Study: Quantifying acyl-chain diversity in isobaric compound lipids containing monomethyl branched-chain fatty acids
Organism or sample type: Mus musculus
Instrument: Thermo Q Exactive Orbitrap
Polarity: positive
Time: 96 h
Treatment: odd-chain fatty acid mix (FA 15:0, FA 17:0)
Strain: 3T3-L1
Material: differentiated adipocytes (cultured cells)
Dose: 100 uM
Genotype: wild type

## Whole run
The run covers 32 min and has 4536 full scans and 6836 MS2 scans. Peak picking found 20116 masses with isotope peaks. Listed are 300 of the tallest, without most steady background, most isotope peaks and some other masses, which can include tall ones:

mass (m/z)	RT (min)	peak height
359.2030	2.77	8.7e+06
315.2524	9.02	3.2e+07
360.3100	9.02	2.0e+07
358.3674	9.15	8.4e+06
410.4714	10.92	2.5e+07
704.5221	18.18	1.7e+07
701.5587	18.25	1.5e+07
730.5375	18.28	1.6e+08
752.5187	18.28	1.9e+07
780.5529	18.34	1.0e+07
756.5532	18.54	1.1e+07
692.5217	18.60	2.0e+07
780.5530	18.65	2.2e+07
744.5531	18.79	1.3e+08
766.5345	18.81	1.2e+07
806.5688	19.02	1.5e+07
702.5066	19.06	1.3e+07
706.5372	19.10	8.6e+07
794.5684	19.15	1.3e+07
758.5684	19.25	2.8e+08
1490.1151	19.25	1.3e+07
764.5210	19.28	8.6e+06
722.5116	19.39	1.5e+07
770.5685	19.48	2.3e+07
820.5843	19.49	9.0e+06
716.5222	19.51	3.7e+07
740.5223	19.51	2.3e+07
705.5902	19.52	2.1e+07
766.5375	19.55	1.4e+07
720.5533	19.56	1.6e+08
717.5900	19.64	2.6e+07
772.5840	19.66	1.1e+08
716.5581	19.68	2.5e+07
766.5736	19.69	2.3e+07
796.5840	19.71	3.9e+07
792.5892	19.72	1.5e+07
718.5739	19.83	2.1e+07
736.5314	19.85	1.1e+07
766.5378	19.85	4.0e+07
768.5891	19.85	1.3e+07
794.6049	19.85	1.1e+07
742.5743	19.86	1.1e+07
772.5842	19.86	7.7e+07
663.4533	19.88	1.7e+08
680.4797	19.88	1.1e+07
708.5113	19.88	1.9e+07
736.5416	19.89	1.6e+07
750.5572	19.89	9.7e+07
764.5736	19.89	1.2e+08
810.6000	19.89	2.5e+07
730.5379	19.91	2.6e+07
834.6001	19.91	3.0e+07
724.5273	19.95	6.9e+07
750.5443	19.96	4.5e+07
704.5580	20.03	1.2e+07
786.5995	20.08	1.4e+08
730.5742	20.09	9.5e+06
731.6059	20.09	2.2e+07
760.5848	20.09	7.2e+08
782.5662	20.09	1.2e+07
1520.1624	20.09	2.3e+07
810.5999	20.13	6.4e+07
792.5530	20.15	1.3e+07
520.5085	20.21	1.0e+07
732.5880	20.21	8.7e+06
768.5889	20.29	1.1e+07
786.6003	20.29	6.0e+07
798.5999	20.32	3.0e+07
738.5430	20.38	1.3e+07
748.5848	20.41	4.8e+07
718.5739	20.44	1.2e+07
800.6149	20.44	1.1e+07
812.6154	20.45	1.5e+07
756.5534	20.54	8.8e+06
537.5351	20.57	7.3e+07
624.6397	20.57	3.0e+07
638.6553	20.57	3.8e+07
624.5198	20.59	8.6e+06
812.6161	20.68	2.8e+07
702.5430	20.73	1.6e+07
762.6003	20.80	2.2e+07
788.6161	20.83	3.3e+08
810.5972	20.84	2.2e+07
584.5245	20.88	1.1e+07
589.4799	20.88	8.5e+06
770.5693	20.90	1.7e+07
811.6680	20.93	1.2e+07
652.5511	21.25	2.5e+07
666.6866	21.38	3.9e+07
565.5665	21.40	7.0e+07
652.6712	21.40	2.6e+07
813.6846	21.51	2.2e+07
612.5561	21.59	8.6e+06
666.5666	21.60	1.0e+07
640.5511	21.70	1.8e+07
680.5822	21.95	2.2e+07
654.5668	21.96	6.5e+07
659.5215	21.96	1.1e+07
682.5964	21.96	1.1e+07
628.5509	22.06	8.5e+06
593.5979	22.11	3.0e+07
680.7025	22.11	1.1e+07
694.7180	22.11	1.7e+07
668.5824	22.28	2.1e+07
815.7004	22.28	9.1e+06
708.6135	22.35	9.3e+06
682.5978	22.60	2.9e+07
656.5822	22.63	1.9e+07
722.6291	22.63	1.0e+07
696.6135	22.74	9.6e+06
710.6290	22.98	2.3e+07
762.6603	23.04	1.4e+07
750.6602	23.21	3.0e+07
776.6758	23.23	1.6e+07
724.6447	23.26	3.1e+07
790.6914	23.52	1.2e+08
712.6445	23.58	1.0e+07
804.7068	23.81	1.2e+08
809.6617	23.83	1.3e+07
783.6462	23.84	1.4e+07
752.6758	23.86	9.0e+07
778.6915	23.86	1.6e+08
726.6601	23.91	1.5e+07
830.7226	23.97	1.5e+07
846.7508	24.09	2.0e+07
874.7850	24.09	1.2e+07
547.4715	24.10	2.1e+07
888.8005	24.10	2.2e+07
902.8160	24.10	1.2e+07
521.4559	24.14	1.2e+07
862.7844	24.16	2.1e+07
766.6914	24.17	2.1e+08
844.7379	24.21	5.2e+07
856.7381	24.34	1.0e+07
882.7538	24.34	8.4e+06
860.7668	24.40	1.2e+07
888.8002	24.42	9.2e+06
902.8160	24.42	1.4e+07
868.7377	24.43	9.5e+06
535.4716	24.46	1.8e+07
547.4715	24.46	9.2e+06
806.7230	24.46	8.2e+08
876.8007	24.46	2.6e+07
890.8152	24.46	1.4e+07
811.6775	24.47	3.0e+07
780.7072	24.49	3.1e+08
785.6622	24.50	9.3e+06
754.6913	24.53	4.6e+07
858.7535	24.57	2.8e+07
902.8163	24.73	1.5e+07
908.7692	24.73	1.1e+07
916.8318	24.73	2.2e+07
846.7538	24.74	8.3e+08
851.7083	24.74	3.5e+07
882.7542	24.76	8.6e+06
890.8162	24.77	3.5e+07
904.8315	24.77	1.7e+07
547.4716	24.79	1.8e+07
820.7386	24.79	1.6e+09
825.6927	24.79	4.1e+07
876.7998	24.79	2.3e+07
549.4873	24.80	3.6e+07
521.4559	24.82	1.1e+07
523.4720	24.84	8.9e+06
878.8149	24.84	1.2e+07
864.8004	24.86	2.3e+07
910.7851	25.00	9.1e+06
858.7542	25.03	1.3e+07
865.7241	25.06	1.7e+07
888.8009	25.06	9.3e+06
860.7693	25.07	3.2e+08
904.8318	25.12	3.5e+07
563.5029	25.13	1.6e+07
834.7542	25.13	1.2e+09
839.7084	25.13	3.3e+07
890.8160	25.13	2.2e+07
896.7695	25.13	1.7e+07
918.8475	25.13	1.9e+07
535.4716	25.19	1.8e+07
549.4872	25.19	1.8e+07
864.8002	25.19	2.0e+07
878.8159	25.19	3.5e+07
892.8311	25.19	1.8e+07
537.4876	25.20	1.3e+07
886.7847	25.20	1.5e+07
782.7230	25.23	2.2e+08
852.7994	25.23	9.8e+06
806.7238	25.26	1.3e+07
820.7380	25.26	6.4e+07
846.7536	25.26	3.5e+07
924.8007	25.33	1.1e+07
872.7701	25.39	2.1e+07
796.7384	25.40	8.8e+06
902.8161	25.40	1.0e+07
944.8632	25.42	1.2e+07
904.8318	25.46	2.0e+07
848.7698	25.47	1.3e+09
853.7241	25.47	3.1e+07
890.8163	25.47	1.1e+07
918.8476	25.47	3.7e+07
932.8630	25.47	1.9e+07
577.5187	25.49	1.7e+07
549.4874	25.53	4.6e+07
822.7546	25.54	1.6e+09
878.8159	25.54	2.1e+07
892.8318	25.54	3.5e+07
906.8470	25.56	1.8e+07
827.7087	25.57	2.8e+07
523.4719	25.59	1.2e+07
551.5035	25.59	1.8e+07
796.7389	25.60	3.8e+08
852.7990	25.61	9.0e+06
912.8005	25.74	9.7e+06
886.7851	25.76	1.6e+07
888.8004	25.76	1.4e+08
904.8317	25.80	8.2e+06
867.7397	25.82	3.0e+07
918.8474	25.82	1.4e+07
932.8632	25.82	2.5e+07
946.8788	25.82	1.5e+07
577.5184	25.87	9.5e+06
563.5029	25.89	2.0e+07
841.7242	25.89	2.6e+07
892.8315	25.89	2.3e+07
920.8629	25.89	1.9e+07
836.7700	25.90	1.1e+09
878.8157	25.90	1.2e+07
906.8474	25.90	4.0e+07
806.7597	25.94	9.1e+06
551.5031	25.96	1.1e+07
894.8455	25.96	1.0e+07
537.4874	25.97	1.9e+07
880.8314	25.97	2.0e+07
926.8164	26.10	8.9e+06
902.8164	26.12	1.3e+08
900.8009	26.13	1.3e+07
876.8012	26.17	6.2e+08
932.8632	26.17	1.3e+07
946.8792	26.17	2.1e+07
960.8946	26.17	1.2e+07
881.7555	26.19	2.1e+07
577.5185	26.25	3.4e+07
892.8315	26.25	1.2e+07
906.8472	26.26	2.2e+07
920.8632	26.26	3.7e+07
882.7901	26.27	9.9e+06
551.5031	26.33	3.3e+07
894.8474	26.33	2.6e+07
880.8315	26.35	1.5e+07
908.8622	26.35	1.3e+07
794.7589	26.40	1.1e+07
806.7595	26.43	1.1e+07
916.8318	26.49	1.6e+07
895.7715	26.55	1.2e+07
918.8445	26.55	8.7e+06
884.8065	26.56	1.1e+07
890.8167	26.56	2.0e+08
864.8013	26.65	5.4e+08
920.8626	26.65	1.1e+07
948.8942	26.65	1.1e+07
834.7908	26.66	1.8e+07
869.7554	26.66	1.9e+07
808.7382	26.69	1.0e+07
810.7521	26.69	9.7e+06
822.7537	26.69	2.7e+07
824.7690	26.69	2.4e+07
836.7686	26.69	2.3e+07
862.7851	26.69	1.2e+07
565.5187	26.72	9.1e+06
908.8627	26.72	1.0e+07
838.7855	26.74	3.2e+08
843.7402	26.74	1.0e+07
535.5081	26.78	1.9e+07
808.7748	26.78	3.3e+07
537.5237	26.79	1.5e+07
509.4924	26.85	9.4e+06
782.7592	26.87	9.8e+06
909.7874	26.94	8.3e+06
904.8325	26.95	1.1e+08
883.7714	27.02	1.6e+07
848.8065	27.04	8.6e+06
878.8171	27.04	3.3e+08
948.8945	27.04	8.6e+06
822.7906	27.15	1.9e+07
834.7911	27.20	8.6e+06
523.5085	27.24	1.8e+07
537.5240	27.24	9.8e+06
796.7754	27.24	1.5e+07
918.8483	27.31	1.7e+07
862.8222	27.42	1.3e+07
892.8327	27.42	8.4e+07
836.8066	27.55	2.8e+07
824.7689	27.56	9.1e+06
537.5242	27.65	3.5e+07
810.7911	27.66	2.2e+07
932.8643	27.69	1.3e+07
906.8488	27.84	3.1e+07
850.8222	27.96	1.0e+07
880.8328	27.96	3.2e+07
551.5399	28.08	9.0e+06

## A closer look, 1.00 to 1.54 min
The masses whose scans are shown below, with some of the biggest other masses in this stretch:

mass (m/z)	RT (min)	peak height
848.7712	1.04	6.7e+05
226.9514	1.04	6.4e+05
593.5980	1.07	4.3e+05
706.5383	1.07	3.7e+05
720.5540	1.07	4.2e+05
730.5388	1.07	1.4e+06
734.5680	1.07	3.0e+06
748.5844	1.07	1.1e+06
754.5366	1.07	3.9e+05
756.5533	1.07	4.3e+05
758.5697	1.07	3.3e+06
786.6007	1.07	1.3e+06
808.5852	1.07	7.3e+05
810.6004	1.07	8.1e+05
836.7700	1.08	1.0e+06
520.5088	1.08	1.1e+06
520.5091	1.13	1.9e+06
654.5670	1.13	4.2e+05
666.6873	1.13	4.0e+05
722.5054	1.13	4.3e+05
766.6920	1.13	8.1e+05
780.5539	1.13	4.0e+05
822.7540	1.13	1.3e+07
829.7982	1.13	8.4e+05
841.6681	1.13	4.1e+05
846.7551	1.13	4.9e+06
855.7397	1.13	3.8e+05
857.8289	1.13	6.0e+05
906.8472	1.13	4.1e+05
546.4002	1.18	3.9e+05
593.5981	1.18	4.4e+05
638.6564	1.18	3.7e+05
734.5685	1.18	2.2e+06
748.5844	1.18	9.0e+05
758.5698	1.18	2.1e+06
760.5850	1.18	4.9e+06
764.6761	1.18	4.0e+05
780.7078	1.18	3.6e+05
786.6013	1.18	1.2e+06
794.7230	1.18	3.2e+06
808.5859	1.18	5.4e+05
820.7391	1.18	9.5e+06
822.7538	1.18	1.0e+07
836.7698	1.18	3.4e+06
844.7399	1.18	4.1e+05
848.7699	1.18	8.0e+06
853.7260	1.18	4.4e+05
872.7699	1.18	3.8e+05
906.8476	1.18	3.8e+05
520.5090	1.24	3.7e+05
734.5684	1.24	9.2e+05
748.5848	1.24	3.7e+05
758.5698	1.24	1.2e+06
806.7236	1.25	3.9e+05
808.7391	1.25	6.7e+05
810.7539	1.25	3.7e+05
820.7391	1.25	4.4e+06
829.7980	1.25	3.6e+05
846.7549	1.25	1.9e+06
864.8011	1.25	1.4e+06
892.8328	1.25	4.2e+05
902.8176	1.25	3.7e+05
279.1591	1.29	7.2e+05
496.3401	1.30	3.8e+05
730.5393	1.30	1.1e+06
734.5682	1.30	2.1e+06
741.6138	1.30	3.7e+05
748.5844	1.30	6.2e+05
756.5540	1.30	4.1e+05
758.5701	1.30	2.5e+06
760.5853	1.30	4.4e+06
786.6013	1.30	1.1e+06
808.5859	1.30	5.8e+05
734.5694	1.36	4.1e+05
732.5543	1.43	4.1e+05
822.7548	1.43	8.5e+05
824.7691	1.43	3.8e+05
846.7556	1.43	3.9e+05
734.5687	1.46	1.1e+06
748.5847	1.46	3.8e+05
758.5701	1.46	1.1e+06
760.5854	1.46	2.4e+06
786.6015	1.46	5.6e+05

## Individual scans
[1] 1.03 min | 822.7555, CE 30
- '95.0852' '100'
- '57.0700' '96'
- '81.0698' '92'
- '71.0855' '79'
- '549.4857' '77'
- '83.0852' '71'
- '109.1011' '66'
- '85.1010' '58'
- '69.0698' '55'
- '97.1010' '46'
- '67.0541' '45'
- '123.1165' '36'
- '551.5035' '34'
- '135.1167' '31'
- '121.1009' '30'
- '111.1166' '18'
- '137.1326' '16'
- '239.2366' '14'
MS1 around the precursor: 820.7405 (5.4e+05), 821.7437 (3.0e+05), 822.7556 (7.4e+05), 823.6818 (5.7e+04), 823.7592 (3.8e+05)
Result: Level 3: TG 48:1 | C51H96O6 | [M+NH4]+.
Peak formulas, by exact mass:
  551.5035: C35H67O4+
  549.4857: C35H65O4+
  239.2366: C16H31O+
  137.1326: C10H17+
  135.1167: C10H15+
  123.1165: C9H15+
  121.1009: C9H13+
  111.1166: C8H15+
  109.1011: C8H13+
  97.1010: C7H13+
  95.0852: C7H11+
  85.1010: C6H13+
  83.0852: C6H11+
  81.0698: C6H9+
  71.0855: C5H11+
  69.0698: C5H9+
  67.0541: C5H7+
  57.0700: C4H9+

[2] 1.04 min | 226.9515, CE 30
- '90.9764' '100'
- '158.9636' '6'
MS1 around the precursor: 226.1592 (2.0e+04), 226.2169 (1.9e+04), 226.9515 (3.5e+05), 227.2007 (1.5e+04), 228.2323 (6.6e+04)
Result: Reads as salt cluster ion. Estimated probability 0.97.

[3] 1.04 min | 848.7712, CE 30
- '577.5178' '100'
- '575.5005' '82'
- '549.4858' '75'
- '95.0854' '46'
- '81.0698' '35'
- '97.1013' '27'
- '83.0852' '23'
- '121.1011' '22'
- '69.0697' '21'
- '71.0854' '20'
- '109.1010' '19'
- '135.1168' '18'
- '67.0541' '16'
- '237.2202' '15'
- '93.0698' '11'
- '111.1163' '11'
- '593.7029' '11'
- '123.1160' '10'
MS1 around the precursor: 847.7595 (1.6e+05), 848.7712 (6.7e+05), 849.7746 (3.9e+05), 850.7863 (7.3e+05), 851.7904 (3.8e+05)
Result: Level 3: TG 50:2 | C53H98O6 | [M+NH4]+.
Peak formulas, by exact mass:
  577.5178: C37H69O4+
  575.5005: C37H67O4+
  549.4858: C35H65O4+
  237.2202: C16H29O+
  135.1168: C10H15+
  123.1160: C9H15+
  121.1011: C9H13+
  111.1163: C8H15+
  109.1010: C8H13+
  97.1013: C7H13+
  95.0854: C7H11+
  93.0698: C7H9+
  83.0852: C6H11+
  81.0698: C6H9+
  71.0854: C5H11+
  69.0697: C5H9+
  67.0541: C5H7+

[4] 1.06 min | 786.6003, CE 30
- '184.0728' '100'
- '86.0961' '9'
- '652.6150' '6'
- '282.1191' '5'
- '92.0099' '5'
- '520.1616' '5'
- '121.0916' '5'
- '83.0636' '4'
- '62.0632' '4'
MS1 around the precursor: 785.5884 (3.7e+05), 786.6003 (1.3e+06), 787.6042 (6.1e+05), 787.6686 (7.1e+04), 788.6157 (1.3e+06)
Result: Level 3: PC 36:2 | C44H84NO8P | [M+H]+.
Peak formulas, by exact mass:
  184.0728: C5H15NO4P+
  86.0961: C5H12N+

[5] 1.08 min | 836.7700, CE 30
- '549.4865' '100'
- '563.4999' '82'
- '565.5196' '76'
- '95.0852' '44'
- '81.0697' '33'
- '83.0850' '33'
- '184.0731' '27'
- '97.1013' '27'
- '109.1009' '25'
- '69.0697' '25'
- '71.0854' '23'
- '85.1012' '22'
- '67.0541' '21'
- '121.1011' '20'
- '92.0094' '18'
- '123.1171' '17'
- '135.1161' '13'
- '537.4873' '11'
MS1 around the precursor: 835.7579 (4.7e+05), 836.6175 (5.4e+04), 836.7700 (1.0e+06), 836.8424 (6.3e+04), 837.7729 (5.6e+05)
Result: triacylglycerol; TG 49:1; C52H98O6; [M+NH4]+.
Peak formulas, by exact mass:
  565.5196: C36H69O4+
  549.4865: C35H65O4+
  537.4873: C34H65O4+
  135.1161: C10H15+
  123.1171: C9H15+
  121.1011: C9H13+
  109.1009: C8H13+
  97.1013: C7H13+
  95.0852: C7H11+
  85.1012: C6H13+
  83.0850: C6H11+
  81.0697: C6H9+
  71.0854: C5H11+
  69.0697: C5H9+
  67.0541: C5H7+

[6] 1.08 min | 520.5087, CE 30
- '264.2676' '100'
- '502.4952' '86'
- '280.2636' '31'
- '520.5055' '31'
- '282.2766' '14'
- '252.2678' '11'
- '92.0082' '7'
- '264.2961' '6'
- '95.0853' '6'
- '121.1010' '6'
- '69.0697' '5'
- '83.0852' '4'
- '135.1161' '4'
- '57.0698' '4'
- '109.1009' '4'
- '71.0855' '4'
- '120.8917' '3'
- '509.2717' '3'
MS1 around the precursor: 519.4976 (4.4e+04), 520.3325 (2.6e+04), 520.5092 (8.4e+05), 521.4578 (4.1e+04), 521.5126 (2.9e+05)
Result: Composition C34H66NO2+; not identified further. Estimated probability 1.00. Likely class: Sphingolipids.
Peak formulas, by exact mass:
  520.5055: C34H66NO2+ precursor
  280.2636: C18H34NO+
  264.2676: C18H34N+
  252.2678: C17H34N+
  135.1161: C10H15+
  121.1010: C9H13+
  95.0853: C7H11+
  83.0852: C6H11+
  69.0697: C5H9+

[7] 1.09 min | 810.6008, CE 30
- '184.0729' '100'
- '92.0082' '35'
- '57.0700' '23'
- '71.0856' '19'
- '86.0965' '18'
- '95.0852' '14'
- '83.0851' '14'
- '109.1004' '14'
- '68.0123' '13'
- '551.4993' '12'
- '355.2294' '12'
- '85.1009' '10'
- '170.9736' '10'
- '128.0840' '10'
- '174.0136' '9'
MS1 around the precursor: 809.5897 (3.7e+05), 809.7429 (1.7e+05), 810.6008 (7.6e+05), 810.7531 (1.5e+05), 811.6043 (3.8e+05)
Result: Ion C46H85NO8P+, likely [M+H]+ of C46H84NO8P; structure open. Estimated probability 0.88. Likely class: Glycerophospholipids. A better scan would help confirm this.
Peak formulas, by exact mass:
  355.2294: C26H29N+•
  184.0729: C5H15NO4P+
  109.1004: C8H13+
  95.0852: C7H11+
  86.0965: C5H12N+
  85.1009: C6H13+
  83.0851: C6H11+
  71.0856: C5H11+
  68.0123: C3H2NO+
  57.0700: C4H9+

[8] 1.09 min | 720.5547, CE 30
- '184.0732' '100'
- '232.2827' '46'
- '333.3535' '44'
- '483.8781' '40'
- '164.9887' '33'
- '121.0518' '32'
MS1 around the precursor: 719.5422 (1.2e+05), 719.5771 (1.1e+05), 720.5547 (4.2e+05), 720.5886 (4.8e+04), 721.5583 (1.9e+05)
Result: Fragments are those of a phosphatidylcholine. Mass fits PC 31:0, C39H78NO8P, as [M+H]+.
Peak formulas, by exact mass:
  184.0732: C5H15NO4P+
  121.0518: C7H7NO+•

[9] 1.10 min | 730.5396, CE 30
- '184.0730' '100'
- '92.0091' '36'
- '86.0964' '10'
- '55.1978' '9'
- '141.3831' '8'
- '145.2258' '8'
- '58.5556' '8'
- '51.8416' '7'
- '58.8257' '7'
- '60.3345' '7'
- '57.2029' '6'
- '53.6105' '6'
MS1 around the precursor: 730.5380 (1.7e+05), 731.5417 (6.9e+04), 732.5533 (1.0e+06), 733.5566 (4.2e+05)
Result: Ion C40H77NO8P+, likely [M+H]+ of C40H76NO8P; structure open. Estimated probability 0.85. Likely class: Glycerophospholipids.
Peak formulas, by exact mass:
  184.0730: C5H15NO4P+
  86.0964: C5H12N+

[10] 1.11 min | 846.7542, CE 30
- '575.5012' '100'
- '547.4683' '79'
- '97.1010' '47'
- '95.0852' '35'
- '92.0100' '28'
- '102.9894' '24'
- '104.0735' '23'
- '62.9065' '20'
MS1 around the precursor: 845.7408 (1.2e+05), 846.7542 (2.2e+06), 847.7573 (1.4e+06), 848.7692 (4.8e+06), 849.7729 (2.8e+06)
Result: Composition C53H100NO6+; not identified further. Estimated probability 0.99. Likely class: Glycerolipids.
Peak formulas, by exact mass:
  575.5012: C37H67O4+
  97.1010: C7H13+
  95.0852: C7H11+

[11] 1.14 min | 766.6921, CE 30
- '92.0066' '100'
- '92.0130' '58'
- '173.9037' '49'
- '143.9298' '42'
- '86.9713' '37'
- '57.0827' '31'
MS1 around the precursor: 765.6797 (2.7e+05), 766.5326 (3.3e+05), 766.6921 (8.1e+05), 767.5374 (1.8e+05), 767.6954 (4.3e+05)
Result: Ion formula probably C47H92NO6+. A better scan would help confirm this. Some main peaks are unassigned, so the spectrum may be mixed.

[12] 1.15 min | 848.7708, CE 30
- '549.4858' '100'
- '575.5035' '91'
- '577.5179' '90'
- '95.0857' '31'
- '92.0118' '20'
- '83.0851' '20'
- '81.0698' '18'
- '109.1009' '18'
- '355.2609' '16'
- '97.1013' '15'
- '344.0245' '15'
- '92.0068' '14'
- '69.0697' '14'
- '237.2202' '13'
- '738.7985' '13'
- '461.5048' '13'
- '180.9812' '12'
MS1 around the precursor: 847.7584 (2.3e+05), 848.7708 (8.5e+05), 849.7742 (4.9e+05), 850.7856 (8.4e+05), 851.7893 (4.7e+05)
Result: [M+NH4]+ of TG 50:2, C53H98O6 (rule-based lipid annotation).
Peak formulas, by exact mass:
  577.5179: C37H69O4+
  575.5035: C37H67O4+
  549.4858: C35H65O4+
  237.2202: C16H29O+
  109.1009: C8H13+
  97.1013: C7H13+
  95.0857: C7H11+
  83.0851: C6H11+
  81.0698: C6H9+
  69.0697: C5H9+

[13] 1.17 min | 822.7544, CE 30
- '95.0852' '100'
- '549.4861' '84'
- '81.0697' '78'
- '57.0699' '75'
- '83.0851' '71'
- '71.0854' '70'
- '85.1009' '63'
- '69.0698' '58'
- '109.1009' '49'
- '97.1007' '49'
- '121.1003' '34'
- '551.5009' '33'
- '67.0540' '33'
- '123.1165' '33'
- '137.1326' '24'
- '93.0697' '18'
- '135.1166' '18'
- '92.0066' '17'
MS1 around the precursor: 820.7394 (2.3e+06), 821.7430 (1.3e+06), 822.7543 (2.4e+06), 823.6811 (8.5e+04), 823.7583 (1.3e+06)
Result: Level 3: TG 48:1 | C51H96O6 | [M+NH4]+.
Peak formulas, by exact mass:
  551.5009: C35H67O4+
  549.4861: C35H65O4+
  137.1326: C10H17+
  135.1166: C10H15+
  123.1165: C9H15+
  121.1003: C9H13+
  109.1009: C8H13+
  97.1007: C7H13+
  95.0852: C7H11+
  93.0697: C7H9+
  85.1009: C6H13+
  83.0851: C6H11+
  81.0697: C6H9+
  71.0854: C5H11+
  69.0698: C5H9+
  67.0540: C5H7+
  57.0699: C4H9+

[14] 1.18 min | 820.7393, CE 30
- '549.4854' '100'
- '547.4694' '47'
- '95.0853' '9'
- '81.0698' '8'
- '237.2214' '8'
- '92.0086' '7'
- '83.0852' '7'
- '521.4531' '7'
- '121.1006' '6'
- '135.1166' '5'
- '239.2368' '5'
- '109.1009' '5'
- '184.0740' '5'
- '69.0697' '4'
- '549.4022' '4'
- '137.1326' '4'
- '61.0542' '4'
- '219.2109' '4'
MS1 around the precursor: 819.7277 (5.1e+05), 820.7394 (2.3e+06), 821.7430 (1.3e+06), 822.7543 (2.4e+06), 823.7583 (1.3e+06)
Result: Level 3: TG 48:2 | C51H94O6 | [M+NH4]+.
Peak formulas, by exact mass:
  549.4854: C35H65O4+
  547.4694: C35H63O4+
  239.2368: C16H31O+
  237.2214: C16H29O+
  137.1326: C10H17+
  135.1166: C10H15+
  121.1006: C9H13+
  109.1009: C8H13+
  95.0853: C7H11+
  83.0852: C6H11+
  81.0698: C6H9+
  69.0697: C5H9+

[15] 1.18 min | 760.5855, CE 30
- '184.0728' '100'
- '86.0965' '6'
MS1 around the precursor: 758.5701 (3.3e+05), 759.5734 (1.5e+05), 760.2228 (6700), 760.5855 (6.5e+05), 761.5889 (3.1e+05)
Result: Lipid: PC 34:1 (C42H82NO8P, [M+H]+).
Peak formulas, by exact mass:
  184.0728: C5H15NO4P+
  86.0965: C5H12N+

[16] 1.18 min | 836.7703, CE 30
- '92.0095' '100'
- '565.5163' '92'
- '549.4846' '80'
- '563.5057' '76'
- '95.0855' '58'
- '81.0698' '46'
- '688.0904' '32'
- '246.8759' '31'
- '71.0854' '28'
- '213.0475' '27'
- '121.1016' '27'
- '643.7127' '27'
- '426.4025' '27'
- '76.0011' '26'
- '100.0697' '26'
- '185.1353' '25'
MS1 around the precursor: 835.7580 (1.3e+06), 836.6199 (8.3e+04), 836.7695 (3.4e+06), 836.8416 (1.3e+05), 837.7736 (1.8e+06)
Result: [M+NH4]+ of TG 49:1, C52H98O6 (rule-based lipid annotation).
Peak formulas, by exact mass:
  565.5163: C36H69O4+
  549.4846: C35H65O4+
  121.1016: C9H13+
  95.0855: C7H11+
  81.0698: C6H9+
  71.0854: C5H11+

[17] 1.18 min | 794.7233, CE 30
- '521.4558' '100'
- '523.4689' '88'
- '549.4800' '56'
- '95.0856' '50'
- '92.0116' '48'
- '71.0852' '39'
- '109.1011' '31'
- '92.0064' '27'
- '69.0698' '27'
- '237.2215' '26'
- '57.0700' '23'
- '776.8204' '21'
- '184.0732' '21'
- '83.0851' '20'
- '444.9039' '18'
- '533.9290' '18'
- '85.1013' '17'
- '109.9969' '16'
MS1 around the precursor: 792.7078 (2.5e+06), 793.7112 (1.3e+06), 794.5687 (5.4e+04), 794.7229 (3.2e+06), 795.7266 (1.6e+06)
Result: Ion C49H96NO6+, likely [M+NH4]+ of C49H92O6; structure open. Estimated probability 1.00. Likely class: Glycerolipids.
Peak formulas, by exact mass:
  521.4558: C33H61O4+
  237.2215: C16H29O+
  109.1011: C8H13+
  95.0856: C7H11+
  85.1013: C6H13+
  83.0851: C6H11+
  71.0852: C5H11+
  69.0698: C5H9+
  57.0700: C4H9+

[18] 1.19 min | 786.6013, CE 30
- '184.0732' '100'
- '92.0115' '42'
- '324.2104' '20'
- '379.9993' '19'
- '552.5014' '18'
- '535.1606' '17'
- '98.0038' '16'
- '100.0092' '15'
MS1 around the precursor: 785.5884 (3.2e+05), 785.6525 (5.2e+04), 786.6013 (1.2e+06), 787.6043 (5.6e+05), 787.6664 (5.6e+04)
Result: Lipid: PC 36:2 (C44H84NO8P, [M+H]+).
Peak formulas, by exact mass:
  184.0732: C5H15NO4P+

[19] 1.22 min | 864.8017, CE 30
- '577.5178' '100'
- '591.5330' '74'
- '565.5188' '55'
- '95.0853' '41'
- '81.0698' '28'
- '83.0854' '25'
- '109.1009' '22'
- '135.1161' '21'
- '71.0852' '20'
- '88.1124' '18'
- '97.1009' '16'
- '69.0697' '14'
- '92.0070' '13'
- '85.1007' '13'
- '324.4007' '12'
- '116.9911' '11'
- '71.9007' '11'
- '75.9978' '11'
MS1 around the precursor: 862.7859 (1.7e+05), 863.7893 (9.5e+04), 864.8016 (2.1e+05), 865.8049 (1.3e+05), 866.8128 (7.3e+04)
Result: Composition C54H106NO6+; not identified further. Estimated probability 1.00. Likely class: Glycerolipids.
Peak formulas, by exact mass:
  591.5330: C38H71O4+
  577.5178: C37H69O4+
  565.5188: C36H69O4+
  135.1161: C10H15+
  109.1009: C8H13+
  97.1009: C7H13+
  95.0853: C7H11+
  85.1007: C6H13+
  83.0854: C6H11+
  81.0698: C6H9+
  71.0852: C5H11+
  69.0697: C5H9+

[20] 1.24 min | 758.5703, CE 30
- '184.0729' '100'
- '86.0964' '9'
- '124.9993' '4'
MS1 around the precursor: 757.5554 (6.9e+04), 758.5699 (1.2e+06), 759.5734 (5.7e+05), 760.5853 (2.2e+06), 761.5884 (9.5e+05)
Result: Lipid: PC 34:2 (C42H80NO8P, [M+H]+). Only the total of carbons and double bonds is known.
Peak formulas, by exact mass:
  184.0729: C5H15NO4P+
  86.0964: C5H12N+

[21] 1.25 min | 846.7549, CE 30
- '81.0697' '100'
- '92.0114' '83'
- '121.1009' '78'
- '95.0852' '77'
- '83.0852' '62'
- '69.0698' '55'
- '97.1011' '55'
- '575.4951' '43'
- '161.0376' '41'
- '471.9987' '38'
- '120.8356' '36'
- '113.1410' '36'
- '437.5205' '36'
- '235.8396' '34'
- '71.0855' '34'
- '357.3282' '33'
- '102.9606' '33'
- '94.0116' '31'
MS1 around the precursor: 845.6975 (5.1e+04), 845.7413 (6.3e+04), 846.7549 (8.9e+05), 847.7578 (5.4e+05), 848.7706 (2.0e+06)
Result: Ion C53H100NO6+, likely [M+NH4]+ of C53H96O6; structure open. Estimated probability 1.00. Likely class: Glycerolipids.
Peak formulas, by exact mass:
  121.1009: C9H13+
  97.1011: C7H13+
  95.0852: C7H11+
  83.0852: C6H11+
  81.0697: C6H9+
  71.0855: C5H11+
  69.0698: C5H9+

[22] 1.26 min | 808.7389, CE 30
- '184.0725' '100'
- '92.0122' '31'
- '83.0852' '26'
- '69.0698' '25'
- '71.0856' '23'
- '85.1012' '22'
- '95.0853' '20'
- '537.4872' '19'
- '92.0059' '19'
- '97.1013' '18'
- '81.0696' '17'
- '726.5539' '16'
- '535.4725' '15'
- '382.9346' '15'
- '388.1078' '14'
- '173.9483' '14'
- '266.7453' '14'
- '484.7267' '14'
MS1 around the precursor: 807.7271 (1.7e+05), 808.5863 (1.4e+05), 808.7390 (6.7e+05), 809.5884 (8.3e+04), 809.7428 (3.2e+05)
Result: By mass alone: 97.1013 C7H13+, 95.0853 C7H11+, 85.1012 C6H13+, 83.0852 C6H11+, 81.0696 C6H9+, 71.0856 C5H11+, 69.0698 C5H9+. No confident formula. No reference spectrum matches.

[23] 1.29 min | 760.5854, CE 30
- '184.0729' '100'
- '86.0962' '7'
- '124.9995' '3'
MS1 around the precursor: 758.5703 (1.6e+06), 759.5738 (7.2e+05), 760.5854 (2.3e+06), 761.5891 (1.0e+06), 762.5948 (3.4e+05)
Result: Level 3: PC 34:1 | C42H82NO8P | [M+H]+.
Peak formulas, by exact mass:
  184.0729: C5H15NO4P+
  86.0962: C5H12N+

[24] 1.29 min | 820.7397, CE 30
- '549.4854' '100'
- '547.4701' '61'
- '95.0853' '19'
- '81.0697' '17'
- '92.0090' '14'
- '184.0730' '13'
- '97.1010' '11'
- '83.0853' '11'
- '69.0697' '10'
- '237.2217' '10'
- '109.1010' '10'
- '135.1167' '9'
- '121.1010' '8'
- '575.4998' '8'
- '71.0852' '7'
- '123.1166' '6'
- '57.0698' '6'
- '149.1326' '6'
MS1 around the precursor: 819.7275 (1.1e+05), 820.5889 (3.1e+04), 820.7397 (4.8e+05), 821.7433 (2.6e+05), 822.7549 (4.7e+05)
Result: Level 3: TG 48:2 | C51H94O6 | [M+NH4]+.
Peak formulas, by exact mass:
  549.4854: C35H65O4+
  547.4701: C35H63O4+
  237.2217: C16H29O+
  149.1326: C11H17+
  135.1167: C10H15+
  123.1166: C9H15+
  121.1010: C9H13+
  109.1010: C8H13+
  97.1010: C7H13+
  95.0853: C7H11+
  83.0853: C6H11+
  81.0697: C6H9+
  71.0852: C5H11+
  69.0697: C5H9+
  57.0698: C4H9+

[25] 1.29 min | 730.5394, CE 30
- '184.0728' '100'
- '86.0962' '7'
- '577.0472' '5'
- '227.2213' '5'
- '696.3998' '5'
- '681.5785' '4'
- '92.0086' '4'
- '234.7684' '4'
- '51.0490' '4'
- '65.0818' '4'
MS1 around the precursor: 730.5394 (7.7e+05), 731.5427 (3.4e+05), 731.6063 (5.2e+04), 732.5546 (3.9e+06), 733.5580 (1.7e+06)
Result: [M+H]+ of PC 32:2, C40H76NO8P (rule-based lipid annotation).
Peak formulas, by exact mass:
  184.0728: C5H15NO4P+
  86.0962: C5H12N+

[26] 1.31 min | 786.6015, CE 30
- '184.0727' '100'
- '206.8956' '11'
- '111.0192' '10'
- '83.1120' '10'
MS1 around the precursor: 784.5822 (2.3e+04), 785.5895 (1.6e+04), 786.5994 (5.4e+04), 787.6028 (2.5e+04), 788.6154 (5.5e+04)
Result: Composition C44H85NO8P+; not identified further. Estimated probability 0.94. Likely class: Glycerophospholipids.
Peak formulas, by exact mass:
  184.0727: C5H15NO4P+

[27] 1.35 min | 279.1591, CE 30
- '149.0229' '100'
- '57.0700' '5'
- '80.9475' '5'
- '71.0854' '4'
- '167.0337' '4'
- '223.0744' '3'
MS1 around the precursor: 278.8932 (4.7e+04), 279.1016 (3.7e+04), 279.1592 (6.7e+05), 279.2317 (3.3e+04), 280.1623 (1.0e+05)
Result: Composition C16H23O4+; not identified further. Estimated probability 1.00. Likely class: Benzene and substituted derivatives.
Peak formulas, by exact mass:
  167.0337: C8H7O4+
  149.0229: C8H5O3+
  71.0854: C5H11+
  57.0700: C4H9+

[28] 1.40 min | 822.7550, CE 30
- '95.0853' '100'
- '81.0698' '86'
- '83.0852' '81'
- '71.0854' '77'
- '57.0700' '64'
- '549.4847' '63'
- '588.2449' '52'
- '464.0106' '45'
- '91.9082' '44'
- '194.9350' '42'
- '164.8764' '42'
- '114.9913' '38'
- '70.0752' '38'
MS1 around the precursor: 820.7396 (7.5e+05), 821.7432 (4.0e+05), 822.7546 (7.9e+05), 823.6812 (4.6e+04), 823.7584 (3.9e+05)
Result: Ion formula probably C51H100NO6+.
Peak formulas, by exact mass:
  549.4847: C35H65O4+
  95.0853: C7H11+
  83.0852: C6H11+
  81.0698: C6H9+
  71.0854: C5H11+
  57.0700: C4H9+

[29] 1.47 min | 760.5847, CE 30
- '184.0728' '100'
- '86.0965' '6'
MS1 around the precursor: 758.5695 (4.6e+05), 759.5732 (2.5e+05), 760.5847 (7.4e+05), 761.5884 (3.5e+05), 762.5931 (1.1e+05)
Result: PC 34:1, C42H82NO8P, [M+H]+; phosphatidylcholine by its class-specific fragments.
Peak formulas, by exact mass:
  184.0728: C5H15NO4P+
  86.0965: C5H12N+

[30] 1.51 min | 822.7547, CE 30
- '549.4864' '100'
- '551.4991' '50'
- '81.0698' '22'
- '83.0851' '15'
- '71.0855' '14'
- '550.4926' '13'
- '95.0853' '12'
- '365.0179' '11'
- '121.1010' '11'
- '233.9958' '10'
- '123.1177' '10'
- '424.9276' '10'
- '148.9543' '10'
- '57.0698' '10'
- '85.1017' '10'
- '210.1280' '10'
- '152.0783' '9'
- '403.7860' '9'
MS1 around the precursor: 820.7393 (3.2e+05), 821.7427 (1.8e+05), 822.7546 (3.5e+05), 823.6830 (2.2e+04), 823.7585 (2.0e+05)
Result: Lipid: TG 48:1 (C51H96O6, [M+NH4]+).
Peak formulas, by exact mass:
  549.4864: C35H65O4+
  210.1280: C15H16N+
  121.1010: C9H13+
  95.0853: C7H11+
  85.1017: C6H13+
  83.0851: C6H11+
  81.0698: C6H9+
  71.0855: C5H11+
  57.0698: C4H9+

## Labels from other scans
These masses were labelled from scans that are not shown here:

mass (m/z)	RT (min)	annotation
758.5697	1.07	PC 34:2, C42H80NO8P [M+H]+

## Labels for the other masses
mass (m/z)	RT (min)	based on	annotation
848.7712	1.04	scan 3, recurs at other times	TG 50:2, C53H98O6 [M+NH4]+ (perhaps background, or a peak's tail)
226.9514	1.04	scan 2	probably a salt cluster ion
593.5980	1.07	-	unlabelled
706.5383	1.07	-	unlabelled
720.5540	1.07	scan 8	PC 31:0, C39H78NO8P [M+H]+
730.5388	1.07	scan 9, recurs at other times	probably C40H76NO8P [M+H]+ (perhaps background, or a peak's tail)
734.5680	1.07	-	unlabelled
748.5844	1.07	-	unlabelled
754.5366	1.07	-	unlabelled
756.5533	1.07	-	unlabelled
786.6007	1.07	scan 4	PC 36:2, C44H84NO8P [M+H]+
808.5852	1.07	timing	probably [M+Na]+ of the molecule that gives 786.6007 (PC 36:2)
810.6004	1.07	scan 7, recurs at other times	probably C46H84NO8P [M+H]+ (perhaps background, or a peak's tail)
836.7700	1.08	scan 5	TG 49:1, C52H98O6 [M+NH4]+
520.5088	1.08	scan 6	C34H66NO2+
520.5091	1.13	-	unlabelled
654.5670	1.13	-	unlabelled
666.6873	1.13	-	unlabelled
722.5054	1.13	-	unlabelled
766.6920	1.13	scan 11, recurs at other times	tentatively C47H92NO6+ (the spectrum may be mixed) (perhaps background, or a peak's tail)
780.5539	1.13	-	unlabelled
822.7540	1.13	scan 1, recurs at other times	TG 48:1, C51H96O6 [M+NH4]+ (perhaps background, or a peak's tail)
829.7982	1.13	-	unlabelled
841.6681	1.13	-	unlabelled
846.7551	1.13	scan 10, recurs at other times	C53H100NO6+ (perhaps background, or a peak's tail)
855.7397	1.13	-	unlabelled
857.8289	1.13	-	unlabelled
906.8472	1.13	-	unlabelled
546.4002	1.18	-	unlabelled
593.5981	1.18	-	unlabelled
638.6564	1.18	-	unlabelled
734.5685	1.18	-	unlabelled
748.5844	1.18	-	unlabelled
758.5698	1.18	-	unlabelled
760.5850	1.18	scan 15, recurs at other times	PC 34:1, C42H82NO8P [M+H]+ (perhaps background, or a peak's tail)
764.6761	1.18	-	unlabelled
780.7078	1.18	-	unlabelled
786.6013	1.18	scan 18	PC 36:2, C44H84NO8P [M+H]+
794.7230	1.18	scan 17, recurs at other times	probably C49H92O6 [M+NH4]+ (perhaps background, or a peak's tail)
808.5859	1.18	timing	probably [M+Na]+ of the molecule that gives 786.6013 (PC 36:2)
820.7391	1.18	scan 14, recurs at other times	TG 48:2, C51H94O6 [M+NH4]+ (perhaps background, or a peak's tail)
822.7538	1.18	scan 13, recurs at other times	TG 48:1, C51H96O6 [M+NH4]+ (perhaps background, or a peak's tail)
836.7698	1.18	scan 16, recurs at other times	TG 49:1, C52H98O6 [M+NH4]+ (perhaps background, or a peak's tail)
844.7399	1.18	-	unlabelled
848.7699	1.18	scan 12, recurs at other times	TG 50:2, C53H98O6 [M+NH4]+ (perhaps background, or a peak's tail)
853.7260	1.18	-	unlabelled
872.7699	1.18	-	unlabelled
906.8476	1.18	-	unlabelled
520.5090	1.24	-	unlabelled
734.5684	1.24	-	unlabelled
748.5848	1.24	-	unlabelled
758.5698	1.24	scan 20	PC 34:2, C42H80NO8P [M+H]+
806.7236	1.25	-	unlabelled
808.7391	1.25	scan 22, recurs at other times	unlabelled (perhaps background, or a peak's tail)
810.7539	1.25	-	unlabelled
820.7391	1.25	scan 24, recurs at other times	TG 48:2, C51H94O6 [M+NH4]+ (perhaps background, or a peak's tail)
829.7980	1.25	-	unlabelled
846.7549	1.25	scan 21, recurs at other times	probably C53H96O6 [M+NH4]+ (perhaps background, or a peak's tail)
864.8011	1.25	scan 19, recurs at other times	C54H106NO6+ (perhaps background, or a peak's tail)
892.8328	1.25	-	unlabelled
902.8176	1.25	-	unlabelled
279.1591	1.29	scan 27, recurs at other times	C16H23O4+ (perhaps background, or a peak's tail)
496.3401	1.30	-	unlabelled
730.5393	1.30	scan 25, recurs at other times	PC 32:2, C40H76NO8P [M+H]+ (perhaps background, or a peak's tail)
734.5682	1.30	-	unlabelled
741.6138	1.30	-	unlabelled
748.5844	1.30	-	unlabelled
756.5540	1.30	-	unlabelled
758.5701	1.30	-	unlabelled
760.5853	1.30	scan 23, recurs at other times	PC 34:1, C42H82NO8P [M+H]+ (perhaps background, or a peak's tail)
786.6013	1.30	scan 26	C44H85NO8P+
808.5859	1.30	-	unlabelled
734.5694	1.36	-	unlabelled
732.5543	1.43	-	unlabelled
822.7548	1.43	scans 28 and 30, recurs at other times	TG 48:1, C51H96O6 [M+NH4]+ (perhaps background, or a peak's tail)
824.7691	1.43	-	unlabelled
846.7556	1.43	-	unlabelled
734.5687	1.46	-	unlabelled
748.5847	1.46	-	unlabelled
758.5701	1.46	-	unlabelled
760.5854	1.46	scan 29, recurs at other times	PC 34:1, C42H82NO8P [M+H]+ (perhaps background, or a peak's tail)
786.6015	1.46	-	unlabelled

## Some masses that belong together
- At 1.07 min, 2 masses probably come from one molecule, PC 36:2 (C44H84NO8P): 786.6007 [M+H]+ and 808.5852 [M+Na]+.
- At 1.18 min, 2 masses probably come from one molecule, PC 36:2 (C44H84NO8P): 786.6013 [M+H]+ and 808.5859 [M+Na]+.